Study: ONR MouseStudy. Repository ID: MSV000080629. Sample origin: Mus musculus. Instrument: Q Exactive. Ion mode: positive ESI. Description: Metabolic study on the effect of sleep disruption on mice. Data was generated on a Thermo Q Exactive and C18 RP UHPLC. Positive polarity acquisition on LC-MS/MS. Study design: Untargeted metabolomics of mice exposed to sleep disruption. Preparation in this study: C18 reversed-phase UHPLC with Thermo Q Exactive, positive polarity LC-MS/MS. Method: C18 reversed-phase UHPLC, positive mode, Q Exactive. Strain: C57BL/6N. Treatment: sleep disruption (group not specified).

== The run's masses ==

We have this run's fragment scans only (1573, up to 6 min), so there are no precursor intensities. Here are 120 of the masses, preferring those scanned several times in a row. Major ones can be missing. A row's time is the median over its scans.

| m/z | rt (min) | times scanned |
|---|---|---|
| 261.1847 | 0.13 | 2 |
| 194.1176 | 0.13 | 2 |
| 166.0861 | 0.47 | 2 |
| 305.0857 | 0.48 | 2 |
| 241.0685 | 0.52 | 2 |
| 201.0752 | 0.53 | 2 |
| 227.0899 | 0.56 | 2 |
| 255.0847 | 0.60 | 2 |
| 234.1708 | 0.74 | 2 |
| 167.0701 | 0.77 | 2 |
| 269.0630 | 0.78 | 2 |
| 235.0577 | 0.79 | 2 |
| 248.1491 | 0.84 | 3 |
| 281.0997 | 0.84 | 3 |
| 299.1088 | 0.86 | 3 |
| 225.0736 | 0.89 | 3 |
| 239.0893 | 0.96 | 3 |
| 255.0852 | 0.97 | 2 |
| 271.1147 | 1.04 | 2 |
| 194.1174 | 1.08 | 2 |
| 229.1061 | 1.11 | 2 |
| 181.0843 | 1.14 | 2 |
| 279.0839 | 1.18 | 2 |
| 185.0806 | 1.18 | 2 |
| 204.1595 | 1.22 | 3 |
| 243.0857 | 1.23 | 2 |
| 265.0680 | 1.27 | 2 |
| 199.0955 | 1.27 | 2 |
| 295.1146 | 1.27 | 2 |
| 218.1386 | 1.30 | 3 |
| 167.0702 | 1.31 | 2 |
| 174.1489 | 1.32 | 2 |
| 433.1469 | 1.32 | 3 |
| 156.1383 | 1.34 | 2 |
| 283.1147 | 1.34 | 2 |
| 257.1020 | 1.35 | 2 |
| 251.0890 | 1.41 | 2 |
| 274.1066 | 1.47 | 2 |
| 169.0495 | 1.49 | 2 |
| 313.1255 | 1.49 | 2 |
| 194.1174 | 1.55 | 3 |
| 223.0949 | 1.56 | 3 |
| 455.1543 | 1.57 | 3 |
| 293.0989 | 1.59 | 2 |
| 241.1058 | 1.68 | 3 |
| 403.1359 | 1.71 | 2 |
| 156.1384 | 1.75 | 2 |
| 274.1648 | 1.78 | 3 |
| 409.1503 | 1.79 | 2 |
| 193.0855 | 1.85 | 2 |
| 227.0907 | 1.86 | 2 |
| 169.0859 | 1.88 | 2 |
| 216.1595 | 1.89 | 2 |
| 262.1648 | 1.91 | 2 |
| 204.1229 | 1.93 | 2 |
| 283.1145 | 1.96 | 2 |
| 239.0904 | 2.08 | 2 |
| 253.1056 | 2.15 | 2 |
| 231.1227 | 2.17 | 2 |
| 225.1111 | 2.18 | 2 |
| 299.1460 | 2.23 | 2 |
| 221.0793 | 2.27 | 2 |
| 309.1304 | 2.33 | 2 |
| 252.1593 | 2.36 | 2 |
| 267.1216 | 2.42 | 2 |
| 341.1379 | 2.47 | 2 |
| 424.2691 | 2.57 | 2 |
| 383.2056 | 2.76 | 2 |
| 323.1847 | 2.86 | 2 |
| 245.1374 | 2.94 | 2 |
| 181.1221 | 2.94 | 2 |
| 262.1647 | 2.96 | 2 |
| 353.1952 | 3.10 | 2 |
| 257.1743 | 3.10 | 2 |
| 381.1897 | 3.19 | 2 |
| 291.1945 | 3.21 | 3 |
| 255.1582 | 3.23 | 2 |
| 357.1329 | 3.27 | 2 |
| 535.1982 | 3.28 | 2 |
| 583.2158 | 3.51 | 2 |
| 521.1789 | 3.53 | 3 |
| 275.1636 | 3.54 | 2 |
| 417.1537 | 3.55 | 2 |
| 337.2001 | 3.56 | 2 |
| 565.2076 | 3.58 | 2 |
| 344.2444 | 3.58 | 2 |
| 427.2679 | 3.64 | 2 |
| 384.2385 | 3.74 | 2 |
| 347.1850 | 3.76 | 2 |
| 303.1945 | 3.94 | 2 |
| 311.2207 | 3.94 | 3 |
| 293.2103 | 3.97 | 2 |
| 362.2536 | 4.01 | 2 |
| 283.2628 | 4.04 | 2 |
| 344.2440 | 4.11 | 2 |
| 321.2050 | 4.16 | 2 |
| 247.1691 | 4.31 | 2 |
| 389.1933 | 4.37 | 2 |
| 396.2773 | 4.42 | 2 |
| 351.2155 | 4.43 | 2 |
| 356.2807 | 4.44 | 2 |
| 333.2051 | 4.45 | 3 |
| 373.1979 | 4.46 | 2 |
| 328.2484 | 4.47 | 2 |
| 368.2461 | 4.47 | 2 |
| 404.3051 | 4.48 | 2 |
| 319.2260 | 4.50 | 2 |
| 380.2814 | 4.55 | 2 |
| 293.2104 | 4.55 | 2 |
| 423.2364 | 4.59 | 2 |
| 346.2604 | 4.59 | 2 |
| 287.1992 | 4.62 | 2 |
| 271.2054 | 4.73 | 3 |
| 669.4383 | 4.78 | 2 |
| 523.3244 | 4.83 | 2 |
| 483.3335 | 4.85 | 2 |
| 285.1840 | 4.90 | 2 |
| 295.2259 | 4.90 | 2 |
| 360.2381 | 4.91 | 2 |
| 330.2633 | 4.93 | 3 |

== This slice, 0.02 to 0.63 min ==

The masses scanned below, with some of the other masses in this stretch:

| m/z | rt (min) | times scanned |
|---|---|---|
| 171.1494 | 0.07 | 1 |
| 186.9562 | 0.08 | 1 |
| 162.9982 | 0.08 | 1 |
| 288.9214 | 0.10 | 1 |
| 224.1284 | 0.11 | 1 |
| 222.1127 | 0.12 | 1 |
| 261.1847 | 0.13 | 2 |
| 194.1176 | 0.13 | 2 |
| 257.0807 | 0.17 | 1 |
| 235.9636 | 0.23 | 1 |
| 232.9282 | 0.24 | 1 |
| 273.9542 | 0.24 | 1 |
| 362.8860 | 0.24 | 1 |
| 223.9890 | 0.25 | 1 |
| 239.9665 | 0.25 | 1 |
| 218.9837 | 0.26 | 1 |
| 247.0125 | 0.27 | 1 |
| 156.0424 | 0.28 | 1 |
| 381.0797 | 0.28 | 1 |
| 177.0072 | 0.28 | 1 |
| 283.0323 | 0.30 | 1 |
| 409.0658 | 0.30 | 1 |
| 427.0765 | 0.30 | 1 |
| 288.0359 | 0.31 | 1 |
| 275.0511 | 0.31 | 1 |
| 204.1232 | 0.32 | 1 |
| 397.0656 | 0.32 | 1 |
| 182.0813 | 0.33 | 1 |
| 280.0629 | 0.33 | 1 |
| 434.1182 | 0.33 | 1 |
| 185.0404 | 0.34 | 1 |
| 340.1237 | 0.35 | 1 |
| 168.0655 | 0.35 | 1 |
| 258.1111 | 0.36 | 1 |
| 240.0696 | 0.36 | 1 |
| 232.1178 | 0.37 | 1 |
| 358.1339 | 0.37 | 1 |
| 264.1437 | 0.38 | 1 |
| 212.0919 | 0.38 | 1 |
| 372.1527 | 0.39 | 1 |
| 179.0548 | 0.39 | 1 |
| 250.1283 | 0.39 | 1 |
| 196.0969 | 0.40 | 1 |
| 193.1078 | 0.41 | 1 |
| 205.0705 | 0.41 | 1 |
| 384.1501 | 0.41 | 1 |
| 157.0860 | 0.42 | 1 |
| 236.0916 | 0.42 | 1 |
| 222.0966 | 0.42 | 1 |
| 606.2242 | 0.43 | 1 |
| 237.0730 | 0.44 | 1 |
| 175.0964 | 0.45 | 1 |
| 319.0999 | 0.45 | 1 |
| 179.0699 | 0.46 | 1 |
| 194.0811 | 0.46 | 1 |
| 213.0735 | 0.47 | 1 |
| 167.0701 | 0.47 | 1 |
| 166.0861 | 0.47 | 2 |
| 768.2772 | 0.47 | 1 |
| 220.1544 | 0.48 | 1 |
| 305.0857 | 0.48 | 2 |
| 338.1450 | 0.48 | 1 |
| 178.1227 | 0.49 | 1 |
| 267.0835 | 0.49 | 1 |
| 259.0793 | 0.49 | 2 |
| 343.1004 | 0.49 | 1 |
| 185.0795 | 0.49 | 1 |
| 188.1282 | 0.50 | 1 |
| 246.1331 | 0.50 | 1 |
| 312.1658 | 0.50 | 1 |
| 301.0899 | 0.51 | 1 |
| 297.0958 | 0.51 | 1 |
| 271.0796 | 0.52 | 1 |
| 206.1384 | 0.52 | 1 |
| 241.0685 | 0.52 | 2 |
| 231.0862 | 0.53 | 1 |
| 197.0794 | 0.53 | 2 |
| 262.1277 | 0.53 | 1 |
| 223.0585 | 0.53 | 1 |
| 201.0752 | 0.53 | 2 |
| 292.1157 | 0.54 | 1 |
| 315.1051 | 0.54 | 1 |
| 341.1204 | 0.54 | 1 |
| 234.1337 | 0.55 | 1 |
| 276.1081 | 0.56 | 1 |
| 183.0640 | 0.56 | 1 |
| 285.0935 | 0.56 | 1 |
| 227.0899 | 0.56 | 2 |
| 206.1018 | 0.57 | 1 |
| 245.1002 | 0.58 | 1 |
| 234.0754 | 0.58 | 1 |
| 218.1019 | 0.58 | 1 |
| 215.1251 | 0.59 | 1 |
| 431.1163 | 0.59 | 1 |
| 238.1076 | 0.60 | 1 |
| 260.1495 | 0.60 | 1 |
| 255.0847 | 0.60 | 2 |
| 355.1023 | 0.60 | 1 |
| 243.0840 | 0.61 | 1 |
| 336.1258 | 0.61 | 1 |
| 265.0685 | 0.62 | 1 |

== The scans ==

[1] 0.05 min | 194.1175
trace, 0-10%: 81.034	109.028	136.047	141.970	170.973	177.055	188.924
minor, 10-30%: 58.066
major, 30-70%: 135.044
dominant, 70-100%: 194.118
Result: Ion formula C11H16NO2+; adduct and structure open.
Peak assignments: m/z 58.066 C3H8N+ | m/z 81.034 C5H5O+ | m/z 109.028 C6H5O2+ (C5H11N lost) | m/z 135.044 C8H7O2+ (C3H9N lost) | m/z 194.118 precursor

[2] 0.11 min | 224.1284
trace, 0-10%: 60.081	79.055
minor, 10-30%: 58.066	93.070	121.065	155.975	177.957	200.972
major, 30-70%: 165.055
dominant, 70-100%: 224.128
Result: Ion formula C12H18NO3+; adduct and structure open.
Peak assignments: m/z 58.066 C3H8N+ | m/z 60.081 C3H10N+ | m/z 79.055 C6H7+ | m/z 93.070 C7H9+ | m/z 121.065 C8H9O+ | m/z 165.055 C9H9O3+ (C3H9N lost) | m/z 224.128 precursor

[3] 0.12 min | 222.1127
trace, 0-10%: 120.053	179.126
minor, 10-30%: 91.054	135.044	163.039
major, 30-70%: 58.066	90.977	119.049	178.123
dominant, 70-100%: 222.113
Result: Ion formula C12H16NO3+; adduct and structure open.
Peak assignments: m/z 58.066 C3H8N+ | m/z 91.054 C7H7+ | m/z 119.049 C8H7O+ | m/z 135.044 C8H7O2+ (C4H9NO lost) | m/z 163.039 C9H7O3+ (C3H9N lost) | m/z 178.123 C11H16NO+ (CO2 lost) | m/z 222.113 precursor
Chance of each structure for C12H16NO3 [M]+: 9% C[N+](C)(C)CC(=O)c1ccc(C(=O)O)cc1 (in silico) | 7% C[N+](C)(C)C(C(=O)O)C(=O)c1ccccc1 (in silico) | 84% not listed

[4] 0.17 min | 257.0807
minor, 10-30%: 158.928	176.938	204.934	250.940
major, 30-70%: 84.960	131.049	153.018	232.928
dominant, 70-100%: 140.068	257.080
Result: Ion formula C15H13O4+; adduct and structure open. Some main peaks are unassigned, so the spectrum may be mixed.

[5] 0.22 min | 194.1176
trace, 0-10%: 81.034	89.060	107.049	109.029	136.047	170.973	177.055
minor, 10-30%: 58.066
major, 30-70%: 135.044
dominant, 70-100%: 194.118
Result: Ion formula C11H16NO2+; adduct and structure open.
Peak assignments: m/z 58.066 C3H8N+ | m/z 81.034 C5H5O+ | m/z 107.049 C7H7O+ (C4H9NO lost) | m/z 109.029 C6H5O2+ (C5H11N lost) | m/z 135.044 C8H7O2+ (C3H9N lost) | m/z 194.118 precursor

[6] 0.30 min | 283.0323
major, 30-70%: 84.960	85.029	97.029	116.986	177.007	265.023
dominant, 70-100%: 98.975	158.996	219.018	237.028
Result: Losses from the precursor: H2O to 265.023, CH2O2 to 237.028, CH2O2 + H2O to 219.018. By mass alone: 85.029 C4H5O2+. Ranked ion formulas (unconfirmed): C7H12N2O8P+ 0.47.

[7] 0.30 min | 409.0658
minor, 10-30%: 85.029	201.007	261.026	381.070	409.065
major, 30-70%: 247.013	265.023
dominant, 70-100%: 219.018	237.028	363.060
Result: Losses from the precursor: CO to 381.070, CH2O2 to 363.060, C6H10O5 to 247.013. By mass alone: 85.029 C4H5O2+.

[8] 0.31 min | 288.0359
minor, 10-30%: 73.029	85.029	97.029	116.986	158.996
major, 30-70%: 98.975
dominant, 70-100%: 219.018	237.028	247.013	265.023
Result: By mass alone: 85.029 C4H5O2+, 73.029 C3H5O2+.

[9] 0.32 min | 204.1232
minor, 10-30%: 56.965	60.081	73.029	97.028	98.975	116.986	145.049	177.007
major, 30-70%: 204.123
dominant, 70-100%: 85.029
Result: Ion formula C9H18NO4+; adduct and structure open.
Peak assignments: m/z 60.081 C3H10N+ | m/z 73.029 C3H5O2+ | m/z 85.029 C4H5O2+ | m/z 97.028 C5H5O2+ | m/z 145.049 C6H9O4+ (C3H9N lost) | m/z 204.123 precursor

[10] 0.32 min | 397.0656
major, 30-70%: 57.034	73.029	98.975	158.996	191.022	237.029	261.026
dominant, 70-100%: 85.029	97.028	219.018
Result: By mass alone: 85.029 C4H5O2+, 73.029 C3H5O2+, 57.034 C3H5O+. Ranked ion formulas (unconfirmed): C10H23O12P2+ 0.39.

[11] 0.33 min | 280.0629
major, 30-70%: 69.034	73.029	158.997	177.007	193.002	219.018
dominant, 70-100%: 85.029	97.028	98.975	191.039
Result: By mass alone: 85.029 C4H5O2+, 73.029 C3H5O2+.

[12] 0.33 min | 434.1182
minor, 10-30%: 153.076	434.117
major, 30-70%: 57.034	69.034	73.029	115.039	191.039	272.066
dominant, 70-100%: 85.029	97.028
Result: Losses from the precursor: C6H10O5 to 272.066. By mass alone: 115.039 C5H7O3+, 85.029 C4H5O2+, 73.029 C3H5O2+, 57.034 C3H5O+. Ranked ion formulas (unconfirmed): C19H20N3O9+ 0.33.

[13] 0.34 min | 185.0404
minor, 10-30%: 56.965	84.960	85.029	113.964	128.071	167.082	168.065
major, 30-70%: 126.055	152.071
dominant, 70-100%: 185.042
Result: By mass alone: 85.029 C4H5O2+.

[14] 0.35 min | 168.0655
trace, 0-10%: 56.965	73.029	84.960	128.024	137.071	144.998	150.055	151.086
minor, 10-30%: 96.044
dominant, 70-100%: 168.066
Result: Ion formula C8H10NO3+; adduct and structure open.
Peak assignments: m/z 73.029 C3H5O2+ (C5H5NO lost) | m/z 96.044 C5H6NO+ (C3H4O2 lost) | m/z 150.055 C8H8NO2+ (H2O lost) | m/z 168.066 precursor

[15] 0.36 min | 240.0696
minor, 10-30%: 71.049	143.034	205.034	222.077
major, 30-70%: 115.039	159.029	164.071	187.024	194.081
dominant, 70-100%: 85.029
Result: Ion formula probably C7H14NO8+. This scan alone may not settle the call.
Peak assignments: m/z 71.049 C4H7O+ | m/z 85.029 C4H5O2+ | m/z 115.039 C5H7O3+ | m/z 143.034 C6H7O4+ | m/z 159.029 C6H7O5+ | m/z 187.024 C7H7O6+ (2 H2O + NH3 lost) | m/z 205.034 C7H9O7+ (H2O + NH3 lost)

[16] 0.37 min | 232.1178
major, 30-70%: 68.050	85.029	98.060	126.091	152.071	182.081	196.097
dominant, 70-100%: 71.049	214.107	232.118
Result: Ion formula C10H18NO5+; adduct and structure open.
Peak assignments: m/z 68.050 C4H6N+ | m/z 71.049 C4H7O+ | m/z 85.029 C4H5O2+ | m/z 98.060 C5H8NO+ | m/z 126.091 C7H12NO+ | m/z 152.071 C8H10NO2+ | m/z 182.081 C9H12NO3+ | m/z 196.097 C10H14NO3+ (2 H2O lost) | m/z 214.107 C10H16NO4+ (H2O lost) | m/z 232.118 precursor

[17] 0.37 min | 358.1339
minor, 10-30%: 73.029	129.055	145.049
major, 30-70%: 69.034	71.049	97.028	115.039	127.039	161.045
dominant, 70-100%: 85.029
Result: Ion formula probably C12H24NO11+. This scan alone may not settle the call.
Peak assignments: m/z 69.034 C4H5O+ | m/z 71.049 C4H7O+ | m/z 73.029 C3H5O2+ | m/z 85.029 C4H5O2+ | m/z 97.028 C5H5O2+ | m/z 115.039 C5H7O3+ | m/z 127.039 C6H7O3+ | m/z 129.055 C6H9O3+ | m/z 145.049 C6H9O4+ | m/z 161.045 C6H9O5+

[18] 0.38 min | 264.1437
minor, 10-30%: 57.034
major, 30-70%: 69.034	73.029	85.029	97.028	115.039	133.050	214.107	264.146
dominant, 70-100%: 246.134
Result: C11H22NO6+; most likely C11H21NO6 as [M+H]+. No structure assigned.
Peak assignments: m/z 57.034 C3H5O+ | m/z 69.034 C4H5O+ | m/z 73.029 C3H5O2+ | m/z 85.029 C4H5O2+ | m/z 97.028 C5H5O2+ | m/z 115.039 C5H7O3+ | m/z 133.050 C5H9O4+ | m/z 214.107 C10H16NO4+ | m/z 246.134 C11H20NO5+ (H2O lost) | m/z 264.146 precursor
Chance of each structure for C11H21NO6 [M+H]+: 19% N-cyclopentyl-2,3,4,5,6-pentahydroxyhexanamide, O=C(NC1CCCC1)C(O)C(O)C(O)C(O)CO | 4% 2,3,4,5,6-pentahydroxy-1-piperidin-1-ylhexan-1-one, O=C(C(O)C(O)C(O)C(O)CO)N1CCCCC1 | 77% not listed

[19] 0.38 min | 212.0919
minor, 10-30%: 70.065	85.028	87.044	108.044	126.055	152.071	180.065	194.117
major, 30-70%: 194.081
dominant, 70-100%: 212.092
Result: C10H14NO4+; most likely C10H13NO4 as [M+H]+. No structure assigned.
Peak assignments: m/z 70.065 C4H8N+ | m/z 85.028 C4H5O2+ | m/z 87.044 C4H7O2+ | m/z 108.044 C6H6NO+ | m/z 126.055 C6H8NO2+ (C4H6O2 lost) | m/z 152.071 C8H10NO2+ (C2H4O2 lost) | m/z 180.065 C9H10NO3+ (CH4O lost) | m/z 194.081 C10H12NO3+ (H2O lost) | m/z 212.092 precursor
Chance of each structure for C10H13NO4 [M+H]+: 16% methyl 3-hydroxytyrosinate, COC(=O)C(N)Cc1ccc(O)c(O)c1 | 84% not listed

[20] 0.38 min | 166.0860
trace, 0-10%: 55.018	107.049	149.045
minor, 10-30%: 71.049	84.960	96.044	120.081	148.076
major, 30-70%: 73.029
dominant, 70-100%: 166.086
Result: Ion formula C9H12NO2+; adduct and structure open.
Peak assignments: m/z 55.018 C3H3O+ | m/z 71.049 C4H7O+ (C5H5NO lost) | m/z 73.029 C3H5O2+ (C6H7N lost) | m/z 96.044 C5H6NO+ (C4H6O lost) | m/z 107.049 C7H7O+ (C2H5NO lost) | m/z 120.081 C8H10N+ (CH2O2 lost) | m/z 148.076 C9H10NO+ (H2O lost) | m/z 166.086 precursor

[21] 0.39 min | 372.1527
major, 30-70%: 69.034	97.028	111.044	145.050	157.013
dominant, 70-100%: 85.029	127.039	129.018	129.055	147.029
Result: C13H26NO11+; most likely C13H22O11 as [M+NH4]+. No structure assigned.
Peak assignments: m/z 69.034 C4H5O+ | m/z 85.029 C4H5O2+ | m/z 97.028 C5H5O2+ | m/z 111.044 C6H7O2+ | m/z 127.039 C6H7O3+ | m/z 129.018 C5H5O4+ | m/z 129.055 C6H9O3+ | m/z 145.050 C6H9O4+ | m/z 147.029 C5H7O5+ | m/z 157.013 C6H5O5+

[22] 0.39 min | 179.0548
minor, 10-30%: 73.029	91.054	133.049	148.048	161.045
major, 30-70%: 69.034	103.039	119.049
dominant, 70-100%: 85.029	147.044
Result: Ion formula C6H11O6+; adduct and structure open.
Peak assignments: m/z 69.034 C4H5O+ | m/z 73.029 C3H5O2+ | m/z 85.029 C4H5O2+ (C2H6O4 lost) | m/z 103.039 C4H7O3+ (C2H4O3 lost) | m/z 133.049 C5H9O4+ (CH2O2 lost) | m/z 161.045 C6H9O5+ (H2O lost)

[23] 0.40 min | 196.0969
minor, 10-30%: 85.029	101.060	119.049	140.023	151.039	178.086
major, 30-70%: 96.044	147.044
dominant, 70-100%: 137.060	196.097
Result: Ion formula C10H14NO3+; adduct and structure open.
Peak assignments: m/z 85.029 C4H5O2+ | m/z 96.044 C5H6NO+ | m/z 101.060 C5H9O2+ (C5H5NO lost) | m/z 119.049 C8H7O+ (C2H7NO2 lost) | m/z 137.060 C8H9O2+ (C2H5NO lost) | m/z 147.044 C9H7O2+ | m/z 151.039 C8H7O3+ (C2H7N lost) | m/z 178.086 C10H12NO2+ (H2O lost) | m/z 196.097 precursor

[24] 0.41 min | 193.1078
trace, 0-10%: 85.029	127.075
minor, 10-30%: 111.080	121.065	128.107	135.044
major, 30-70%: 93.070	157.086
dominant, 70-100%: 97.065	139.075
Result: C8H17O5+; most likely C8H16O5 as [M+H]+. No structure assigned.
Peak assignments: m/z 85.029 C4H5O2+ | m/z 93.070 C7H9+ | m/z 97.065 C6H9O+ | m/z 111.080 C7H11O+ | m/z 121.065 C8H9O+ | m/z 127.075 C7H11O2+ | m/z 139.075 C8H11O2+ (3 H2O lost) | m/z 157.086 C8H13O3+ (2 H2O lost)

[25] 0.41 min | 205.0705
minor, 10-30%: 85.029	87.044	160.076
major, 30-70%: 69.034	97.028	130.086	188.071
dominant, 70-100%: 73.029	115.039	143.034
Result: Ion formula C8H13O6+; adduct and structure open.
Peak assignments: m/z 69.034 C4H5O+ | m/z 73.029 C3H5O2+ | m/z 85.029 C4H5O2+ | m/z 87.044 C4H7O2+ | m/z 97.028 C5H5O2+ | m/z 115.039 C5H7O3+ (C3H6O3 lost) | m/z 143.034 C6H7O4+ (C2H6O2 lost)

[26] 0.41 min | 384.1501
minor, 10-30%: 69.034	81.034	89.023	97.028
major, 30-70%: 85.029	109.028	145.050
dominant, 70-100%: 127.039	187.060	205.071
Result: C14H26NO11+; most likely C14H22O11 as [M+NH4]+. No structure assigned.
Peak assignments: m/z 69.034 C4H5O+ | m/z 81.034 C5H5O+ | m/z 85.029 C4H5O2+ | m/z 89.023 C3H5O3+ | m/z 97.028 C5H5O2+ | m/z 109.028 C6H5O2+ | m/z 127.039 C6H7O3+ | m/z 145.050 C6H9O4+ | m/z 187.060 C8H11O5+ | m/z 205.071 C8H13O6+

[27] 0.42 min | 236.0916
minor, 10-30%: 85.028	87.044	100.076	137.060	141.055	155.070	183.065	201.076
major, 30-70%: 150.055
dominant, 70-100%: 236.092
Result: By mass alone: 87.044 C4H7O2+, 85.028 C4H5O2+.

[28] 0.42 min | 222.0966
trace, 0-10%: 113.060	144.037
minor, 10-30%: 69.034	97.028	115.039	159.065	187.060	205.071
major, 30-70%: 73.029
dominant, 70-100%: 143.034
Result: C8H16NO6+; most likely C8H12O6 as [M+NH4]+. No structure assigned.
Peak assignments: m/z 69.034 C4H5O+ | m/z 73.029 C3H5O2+ | m/z 97.028 C5H5O2+ | m/z 115.039 C5H7O3+ | m/z 143.034 C6H7O4+ | m/z 159.065 C7H11O4+ (CH5NO2 lost) | m/z 187.060 C8H11O5+ (H2O + NH3 lost) | m/z 205.071 C8H13O6+ (NH3 lost)

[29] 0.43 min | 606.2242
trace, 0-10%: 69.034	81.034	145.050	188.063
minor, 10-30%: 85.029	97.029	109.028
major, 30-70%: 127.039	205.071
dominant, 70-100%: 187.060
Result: C22H40NO18+; most likely C22H36O18 as [M+NH4]+. No structure assigned. Class: Organooxygen compounds.
Peak assignments: m/z 69.034 C4H5O+ | m/z 81.034 C5H5O+ | m/z 85.029 C4H5O2+ | m/z 97.029 C5H5O2+ | m/z 109.028 C6H5O2+ | m/z 127.039 C6H7O3+ | m/z 145.050 C6H9O4+ | m/z 187.060 C8H11O5+ | m/z 205.071 C8H13O6+

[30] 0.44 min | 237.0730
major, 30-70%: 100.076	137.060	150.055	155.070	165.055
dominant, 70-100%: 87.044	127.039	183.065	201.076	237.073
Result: Appears at about the same time as scan 24, and together they fit one molecule, C8H16O5, as [M+H]+ there and [M+2Na-H]+ here. Without that clue: Ion formula C10H14NaO5+; adduct and structure open. This ion alone may not settle the call.
Peak assignments: m/z 87.044 C4H7O2+ | m/z 127.039 C6H7O3+ | m/z 137.060 C8H9O2+ | m/z 155.070 C8H11O3+ (C2H3NaO2 lost) | m/z 165.055 C9H9O3+ | m/z 183.065 C9H11O4+ (CH3NaO lost) | m/z 201.076 C9H13O5+ (CHNa lost) | m/z 237.073 precursor

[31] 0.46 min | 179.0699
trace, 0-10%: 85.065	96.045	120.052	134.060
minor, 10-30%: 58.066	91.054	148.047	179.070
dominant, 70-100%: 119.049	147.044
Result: [M+H]+ of C10H10O3; a weak lead is Methyl 4-hydroxycinnamate, COC(=O)C=Cc1ccc(O)cc1 or something close to it.
Peak assignments: m/z 91.054 C7H7+ (C3H4O3 lost) | m/z 119.049 C8H7O+ (C2H4O2 lost) | m/z 147.044 C9H7O2+ (CH4O lost) | m/z 179.070 precursor
Chance of each structure for C10H10O3 [M+H]+: 31% Methyl 4-hydroxycinnamate, COC(=O)C=Cc1ccc(O)cc1 | 4% methyl (2E)-3-(3-hydroxyphenyl)acrylate, COC(=O)C=Cc1cccc(O)c1 | 65% not listed

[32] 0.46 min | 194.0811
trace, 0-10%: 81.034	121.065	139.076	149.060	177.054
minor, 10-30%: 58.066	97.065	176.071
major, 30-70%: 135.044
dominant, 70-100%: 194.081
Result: Comes out with scan 19, and the two masses fit one molecule, C10H13NO4, as [M+H]+ there and [M+H-H2O]+ here. So this ion is probably C10H12NO3+.
Peak assignments: m/z 58.066 C3H8N+ | m/z 81.034 C5H5O+ | m/z 97.065 C6H9O+ (C4H3NO2 lost) | m/z 121.065 C8H9O+ (C2H3NO2 lost) | m/z 135.044 C8H7O2+ (C2H5NO lost) | m/z 139.076 C8H11O2+ (C2HNO lost) | m/z 149.060 C9H9O2+ (CH3NO lost) | m/z 176.071 C10H10NO2+ (H2O lost) | m/z 177.054 C10H9O3+ (NH3 lost) | m/z 194.081 precursor

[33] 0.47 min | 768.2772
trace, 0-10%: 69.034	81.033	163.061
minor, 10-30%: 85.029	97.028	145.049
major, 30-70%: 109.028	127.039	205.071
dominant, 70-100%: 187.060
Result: [M+NH4]+ of C28H46O23; a weak lead is CC(=O)OCC1OC(O)C(O)C(OC2OC(CO)C(O)C(OC3OC(CO)C(O)C(OC(C)=O)C3OC3OC(CO)C(O)C(O)C3O)C2O)C1O or something close to it. Class: Organooxygen compounds.
Peak assignments: m/z 69.034 C4H5O+ | m/z 81.033 C5H5O+ | m/z 85.029 C4H5O2+ | m/z 97.028 C5H5O2+ | m/z 109.028 C6H5O2+ | m/z 127.039 C6H7O3+ | m/z 145.049 C6H9O4+ | m/z 163.061 C6H11O5+ | m/z 187.060 C8H11O5+ | m/z 205.071 C8H13O6+

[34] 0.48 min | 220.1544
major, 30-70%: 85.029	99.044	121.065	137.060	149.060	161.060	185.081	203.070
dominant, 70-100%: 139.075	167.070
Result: C10H22NO4+; most likely C10H18O4 as [M+NH4]+. No structure assigned.
Peak assignments: m/z 85.029 C4H5O2+ | m/z 99.044 C5H7O2+ | m/z 121.065 C8H9O+ | m/z 139.075 C8H11O2+

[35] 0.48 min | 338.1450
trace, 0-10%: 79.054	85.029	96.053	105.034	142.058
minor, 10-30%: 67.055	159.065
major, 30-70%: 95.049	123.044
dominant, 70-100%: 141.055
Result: C13H24NO9+; most likely C13H20O9 as [M+NH4]+. No structure assigned.
Peak assignments: m/z 67.055 C5H7+ | m/z 79.054 C6H7+ | m/z 85.029 C4H5O2+ | m/z 95.049 C6H7O+ | m/z 105.034 C7H5O+ | m/z 123.044 C7H7O2+ | m/z 141.055 C7H9O3+ | m/z 159.065 C7H11O4+

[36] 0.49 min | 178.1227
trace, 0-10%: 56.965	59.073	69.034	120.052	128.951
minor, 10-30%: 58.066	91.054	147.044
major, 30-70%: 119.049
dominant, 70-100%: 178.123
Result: Ion formula C11H16NO+; adduct and structure open.
Peak assignments: m/z 58.066 C3H8N+ | m/z 91.054 C7H7+ (C4H9NO lost) | m/z 119.049 C8H7O+ (C3H9N lost) | m/z 178.123 precursor
Chance of each structure for C11H16NO [M]+: 16% (2-formylphenyl)methyl-trimethylazanium, C[N+](C)(C)Cc1ccccc1C=O | 9% trimethyl(phenacyl)azanium, C[N+](C)(C)CC(=O)c1ccccc1 | 6% (3-formylphenyl)methyl-trimethylazanium, C[N+](C)(C)Cc1cccc(C=O)c1 | 69% not listed

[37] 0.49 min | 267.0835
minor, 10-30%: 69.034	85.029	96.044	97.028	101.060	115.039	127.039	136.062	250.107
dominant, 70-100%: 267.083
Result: By mass alone: 115.039 C5H7O3+, 85.029 C4H5O2+.

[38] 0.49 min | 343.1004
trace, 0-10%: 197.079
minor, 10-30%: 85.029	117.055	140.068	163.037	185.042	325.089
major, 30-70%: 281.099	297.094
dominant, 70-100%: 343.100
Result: Appears at about the same time as scan 35, and together they fit one molecule, C13H20O9, as [M+NH4]+ there and [M+Na]+ here. The ion is then C13H20NaO9+.
Peak assignments: m/z 85.029 C4H5O2+ | m/z 117.055 C5H9O3+ | m/z 163.037 C7H8NaO3+ | m/z 185.042 C6H10NaO5+ | m/z 197.079 C8H14NaO4+ | m/z 281.099 C12H18NaO6+ (CH2O3 lost) | m/z 297.094 C12H18NaO7+ (CH2O2 lost) | m/z 325.089 C13H18NaO8+ (H2O lost) | m/z 343.100 precursor

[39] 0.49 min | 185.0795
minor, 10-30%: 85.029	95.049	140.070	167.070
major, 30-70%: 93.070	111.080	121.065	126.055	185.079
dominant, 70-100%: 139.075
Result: Ion formula C9H13O4+; adduct and structure open.
Peak assignments: m/z 85.029 C4H5O2+ | m/z 93.070 C7H9+ (C2H4O4 lost) | m/z 95.049 C6H7O+ (C3H6O3 lost) | m/z 111.080 C7H11O+ (C2H2O3 lost) | m/z 121.065 C8H9O+ (CH2O2 + H2O lost) | m/z 139.075 C8H11O2+ (CH2O2 lost) | m/z 167.070 C9H11O3+ (H2O lost) | m/z 185.079 precursor

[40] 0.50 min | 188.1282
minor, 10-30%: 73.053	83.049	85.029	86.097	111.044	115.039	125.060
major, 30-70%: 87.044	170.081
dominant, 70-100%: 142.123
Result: C9H18NO3+; most likely C9H17NO3 as [M+H]+. No structure assigned.
Peak assignments: m/z 83.049 C5H7O+ | m/z 85.029 C4H5O2+ | m/z 86.097 C5H12N+ | m/z 87.044 C4H7O2+ | m/z 111.044 C6H7O2+ | m/z 115.039 C5H7O3+ (C4H11N lost) | m/z 125.060 C7H9O2+ | m/z 142.123 C8H16NO+ (CH2O2 lost)

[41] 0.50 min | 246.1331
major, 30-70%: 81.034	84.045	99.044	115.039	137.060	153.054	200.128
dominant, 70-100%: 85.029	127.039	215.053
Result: C11H20NO5+; most likely C11H19NO5 as [M+H]+. No structure assigned.
Peak assignments: m/z 81.034 C5H5O+ | m/z 84.045 C4H6NO+ | m/z 85.029 C4H5O2+ | m/z 99.044 C5H7O2+ | m/z 115.039 C5H7O3+ | m/z 127.039 C6H7O3+ | m/z 137.060 C8H9O2+ | m/z 153.054 C8H9O3+ | m/z 200.128 C10H18NO3+ (CH2O2 lost)

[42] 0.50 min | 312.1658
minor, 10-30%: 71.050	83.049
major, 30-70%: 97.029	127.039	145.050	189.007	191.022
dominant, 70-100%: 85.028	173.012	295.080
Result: By mass alone: 85.028 C4H5O2+.

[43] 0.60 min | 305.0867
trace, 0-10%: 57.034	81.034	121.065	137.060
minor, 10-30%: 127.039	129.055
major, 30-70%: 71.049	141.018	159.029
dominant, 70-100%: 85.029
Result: C12H17O9+; most likely C12H16O9 as [M+H]+. No structure assigned.
Peak assignments: m/z 57.034 C3H5O+ | m/z 71.049 C4H7O+ | m/z 81.034 C5H5O+ | m/z 85.029 C4H5O2+ | m/z 121.065 C8H9O+ | m/z 127.039 C6H7O3+ | m/z 129.055 C6H9O3+ | m/z 137.060 C8H9O2+ | m/z 141.018 C6H5O4+ | m/z 159.029 C6H7O5+

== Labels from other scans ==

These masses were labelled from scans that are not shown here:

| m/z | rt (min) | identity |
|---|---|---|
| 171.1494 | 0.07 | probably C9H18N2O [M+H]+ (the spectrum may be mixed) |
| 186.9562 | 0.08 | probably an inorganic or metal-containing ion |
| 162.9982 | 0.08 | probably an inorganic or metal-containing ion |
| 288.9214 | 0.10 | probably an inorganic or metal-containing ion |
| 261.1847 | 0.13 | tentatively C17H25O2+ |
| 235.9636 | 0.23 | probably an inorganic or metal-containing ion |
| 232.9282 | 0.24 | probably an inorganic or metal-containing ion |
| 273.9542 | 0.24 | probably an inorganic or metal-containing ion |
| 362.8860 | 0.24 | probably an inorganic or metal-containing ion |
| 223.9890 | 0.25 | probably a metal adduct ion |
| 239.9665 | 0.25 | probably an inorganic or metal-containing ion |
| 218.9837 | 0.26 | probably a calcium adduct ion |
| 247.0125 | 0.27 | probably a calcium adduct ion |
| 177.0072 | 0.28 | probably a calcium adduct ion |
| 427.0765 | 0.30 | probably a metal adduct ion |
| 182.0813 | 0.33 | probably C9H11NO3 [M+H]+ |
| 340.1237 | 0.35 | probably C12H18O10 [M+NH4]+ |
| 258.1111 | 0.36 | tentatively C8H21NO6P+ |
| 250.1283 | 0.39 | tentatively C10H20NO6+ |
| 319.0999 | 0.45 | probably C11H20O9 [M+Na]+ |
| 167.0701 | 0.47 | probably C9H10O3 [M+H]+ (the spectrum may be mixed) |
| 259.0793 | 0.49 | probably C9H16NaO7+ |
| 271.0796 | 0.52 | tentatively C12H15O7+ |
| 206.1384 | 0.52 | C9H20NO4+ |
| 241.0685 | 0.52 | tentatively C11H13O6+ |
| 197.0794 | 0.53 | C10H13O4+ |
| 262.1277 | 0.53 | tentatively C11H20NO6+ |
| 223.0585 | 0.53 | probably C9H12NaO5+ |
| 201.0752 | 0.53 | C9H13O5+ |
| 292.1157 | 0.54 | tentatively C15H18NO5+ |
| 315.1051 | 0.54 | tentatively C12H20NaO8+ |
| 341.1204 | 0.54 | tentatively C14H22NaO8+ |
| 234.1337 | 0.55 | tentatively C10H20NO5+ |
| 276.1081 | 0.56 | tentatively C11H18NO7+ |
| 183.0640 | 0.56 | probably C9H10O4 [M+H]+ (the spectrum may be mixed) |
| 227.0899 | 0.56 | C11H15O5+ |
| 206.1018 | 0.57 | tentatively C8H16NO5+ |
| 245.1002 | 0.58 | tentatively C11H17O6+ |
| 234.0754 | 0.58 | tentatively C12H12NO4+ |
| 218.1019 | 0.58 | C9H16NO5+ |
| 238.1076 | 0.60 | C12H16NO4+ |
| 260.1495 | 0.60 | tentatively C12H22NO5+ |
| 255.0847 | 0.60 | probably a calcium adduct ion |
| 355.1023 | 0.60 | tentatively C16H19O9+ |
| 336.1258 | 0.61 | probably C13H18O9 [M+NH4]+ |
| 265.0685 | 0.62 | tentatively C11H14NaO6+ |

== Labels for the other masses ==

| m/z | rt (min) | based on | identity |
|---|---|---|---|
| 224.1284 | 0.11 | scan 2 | C12H18NO3+ |
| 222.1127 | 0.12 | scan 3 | C12H16NO3+ |
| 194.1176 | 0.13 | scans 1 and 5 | C11H16NO2+ |
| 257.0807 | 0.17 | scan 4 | probably C15H13O4+ (the spectrum may be mixed) |
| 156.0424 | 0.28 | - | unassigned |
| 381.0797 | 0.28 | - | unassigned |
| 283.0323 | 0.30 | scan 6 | unassigned |
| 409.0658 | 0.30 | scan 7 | unassigned |
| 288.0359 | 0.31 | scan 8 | unassigned |
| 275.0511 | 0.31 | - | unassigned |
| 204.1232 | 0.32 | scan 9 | C9H18NO4+ |
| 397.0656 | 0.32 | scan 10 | unassigned |
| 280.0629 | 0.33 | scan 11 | unassigned |
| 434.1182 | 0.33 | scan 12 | unassigned |
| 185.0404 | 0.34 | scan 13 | unassigned |
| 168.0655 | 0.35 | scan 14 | C8H10NO3+ |
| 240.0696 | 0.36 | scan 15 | tentatively C7H14NO8+ |
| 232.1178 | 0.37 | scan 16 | C10H18NO5+ |
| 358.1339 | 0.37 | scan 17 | tentatively C12H24NO11+ |
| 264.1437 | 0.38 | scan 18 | probably C11H21NO6 [M+H]+ |
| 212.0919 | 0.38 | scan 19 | probably C10H13NO4 [M+H]+ |
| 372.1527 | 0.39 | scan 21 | probably C13H22O11 [M+NH4]+ |
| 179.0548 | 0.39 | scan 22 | C6H11O6+ |
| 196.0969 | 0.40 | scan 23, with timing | probably [M+NH4]+ of the molecule that gives 179.0699 (tentatively Methyl 4-hydroxycinnamate or an isomer) |
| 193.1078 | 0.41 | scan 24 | probably C8H16O5 [M+H]+ |
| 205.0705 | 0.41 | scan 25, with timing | probably [M+H]+ of the molecule that gives 222.0966 (C8H12O6) |
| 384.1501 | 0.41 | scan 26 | probably C14H22O11 [M+NH4]+ |
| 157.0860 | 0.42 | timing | probably [M+H-2H2O]+ of the molecule that gives 193.1078 (C8H16O5) |
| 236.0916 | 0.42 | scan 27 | unassigned |
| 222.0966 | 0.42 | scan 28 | probably C8H12O6 [M+NH4]+ |
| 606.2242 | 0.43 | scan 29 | probably C22H36O18 [M+NH4]+ |
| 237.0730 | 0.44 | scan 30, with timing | probably C10H14NaO5+, though it may just be [M+2Na-H]+ of the molecule that gives 193.1078 (C8H16O5) |
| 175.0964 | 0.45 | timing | probably [M+H-H2O]+ of the molecule that gives 193.1078 (C8H16O5) |
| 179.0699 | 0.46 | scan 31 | tentatively Methyl 4-hydroxycinnamate or an isomer, C10H10O3 [M+H]+ |
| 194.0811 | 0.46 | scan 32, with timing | probably [M+H-H2O]+ of the molecule that gives 212.0919 (C10H13NO4) |
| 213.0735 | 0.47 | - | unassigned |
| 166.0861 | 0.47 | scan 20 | C9H12NO2+ |
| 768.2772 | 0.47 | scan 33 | tentatively CC(=O)OCC1OC(O)C(O)C(OC2OC(CO)C(O)C(OC3OC(CO)C(O)C(OC(C)=O)C3OC3OC(CO)C(O)C(O)C3O)C2O)C1O or an isomer, C28H46O23 [M+NH4]+ |
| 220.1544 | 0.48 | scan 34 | probably C10H18O4 [M+NH4]+ |
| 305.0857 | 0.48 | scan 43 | probably C12H16O9 [M+H]+ |
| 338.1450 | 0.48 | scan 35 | probably C13H20O9 [M+NH4]+ |
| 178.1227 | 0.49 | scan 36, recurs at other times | C11H16NO+ (perhaps background, or a peak's tail) |
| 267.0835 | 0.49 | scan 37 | unassigned |
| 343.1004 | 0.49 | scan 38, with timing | probably [M+Na]+ of the molecule that gives 338.1450 (C13H20O9) |
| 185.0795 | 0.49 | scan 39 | C9H13O4+ |
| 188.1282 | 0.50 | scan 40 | probably C9H17NO3 [M+H]+ |
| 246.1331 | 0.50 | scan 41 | probably C11H19NO5 [M+H]+ |
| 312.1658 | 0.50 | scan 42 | unassigned |
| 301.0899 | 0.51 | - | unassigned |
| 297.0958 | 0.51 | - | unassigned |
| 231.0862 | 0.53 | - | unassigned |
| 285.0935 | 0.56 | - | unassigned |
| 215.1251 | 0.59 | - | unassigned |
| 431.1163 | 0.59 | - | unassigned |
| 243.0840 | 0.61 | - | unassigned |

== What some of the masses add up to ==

- At 0.38 min, 2 masses probably come from one molecule, C10H13NO4: 212.0919 [M+H]+ and 194.0811 [M+H-H2O]+.
- At 0.41 min, 3 masses probably come from one molecule, C8H16O5: 193.1078 [M+H]+, 175.0964 [M+H-H2O]+ and 157.0860 [M+H-2H2O]+.
- At 0.42 min, 2 masses probably come from one molecule, C8H12O6: 222.0966 [M+NH4]+ and 205.0705 [M+H]+.
- At 0.46 min, 2 masses probably come from one molecule, tentatively Methyl 4-hydroxycinnamate or an isomer (C10H10O3): 179.0699 [M+H]+ and 196.0969 [M+NH4]+.
- At 0.48 min, 2 masses probably come from one molecule, C13H20O9: 338.1450 [M+NH4]+ and 343.1004 [M+Na]+.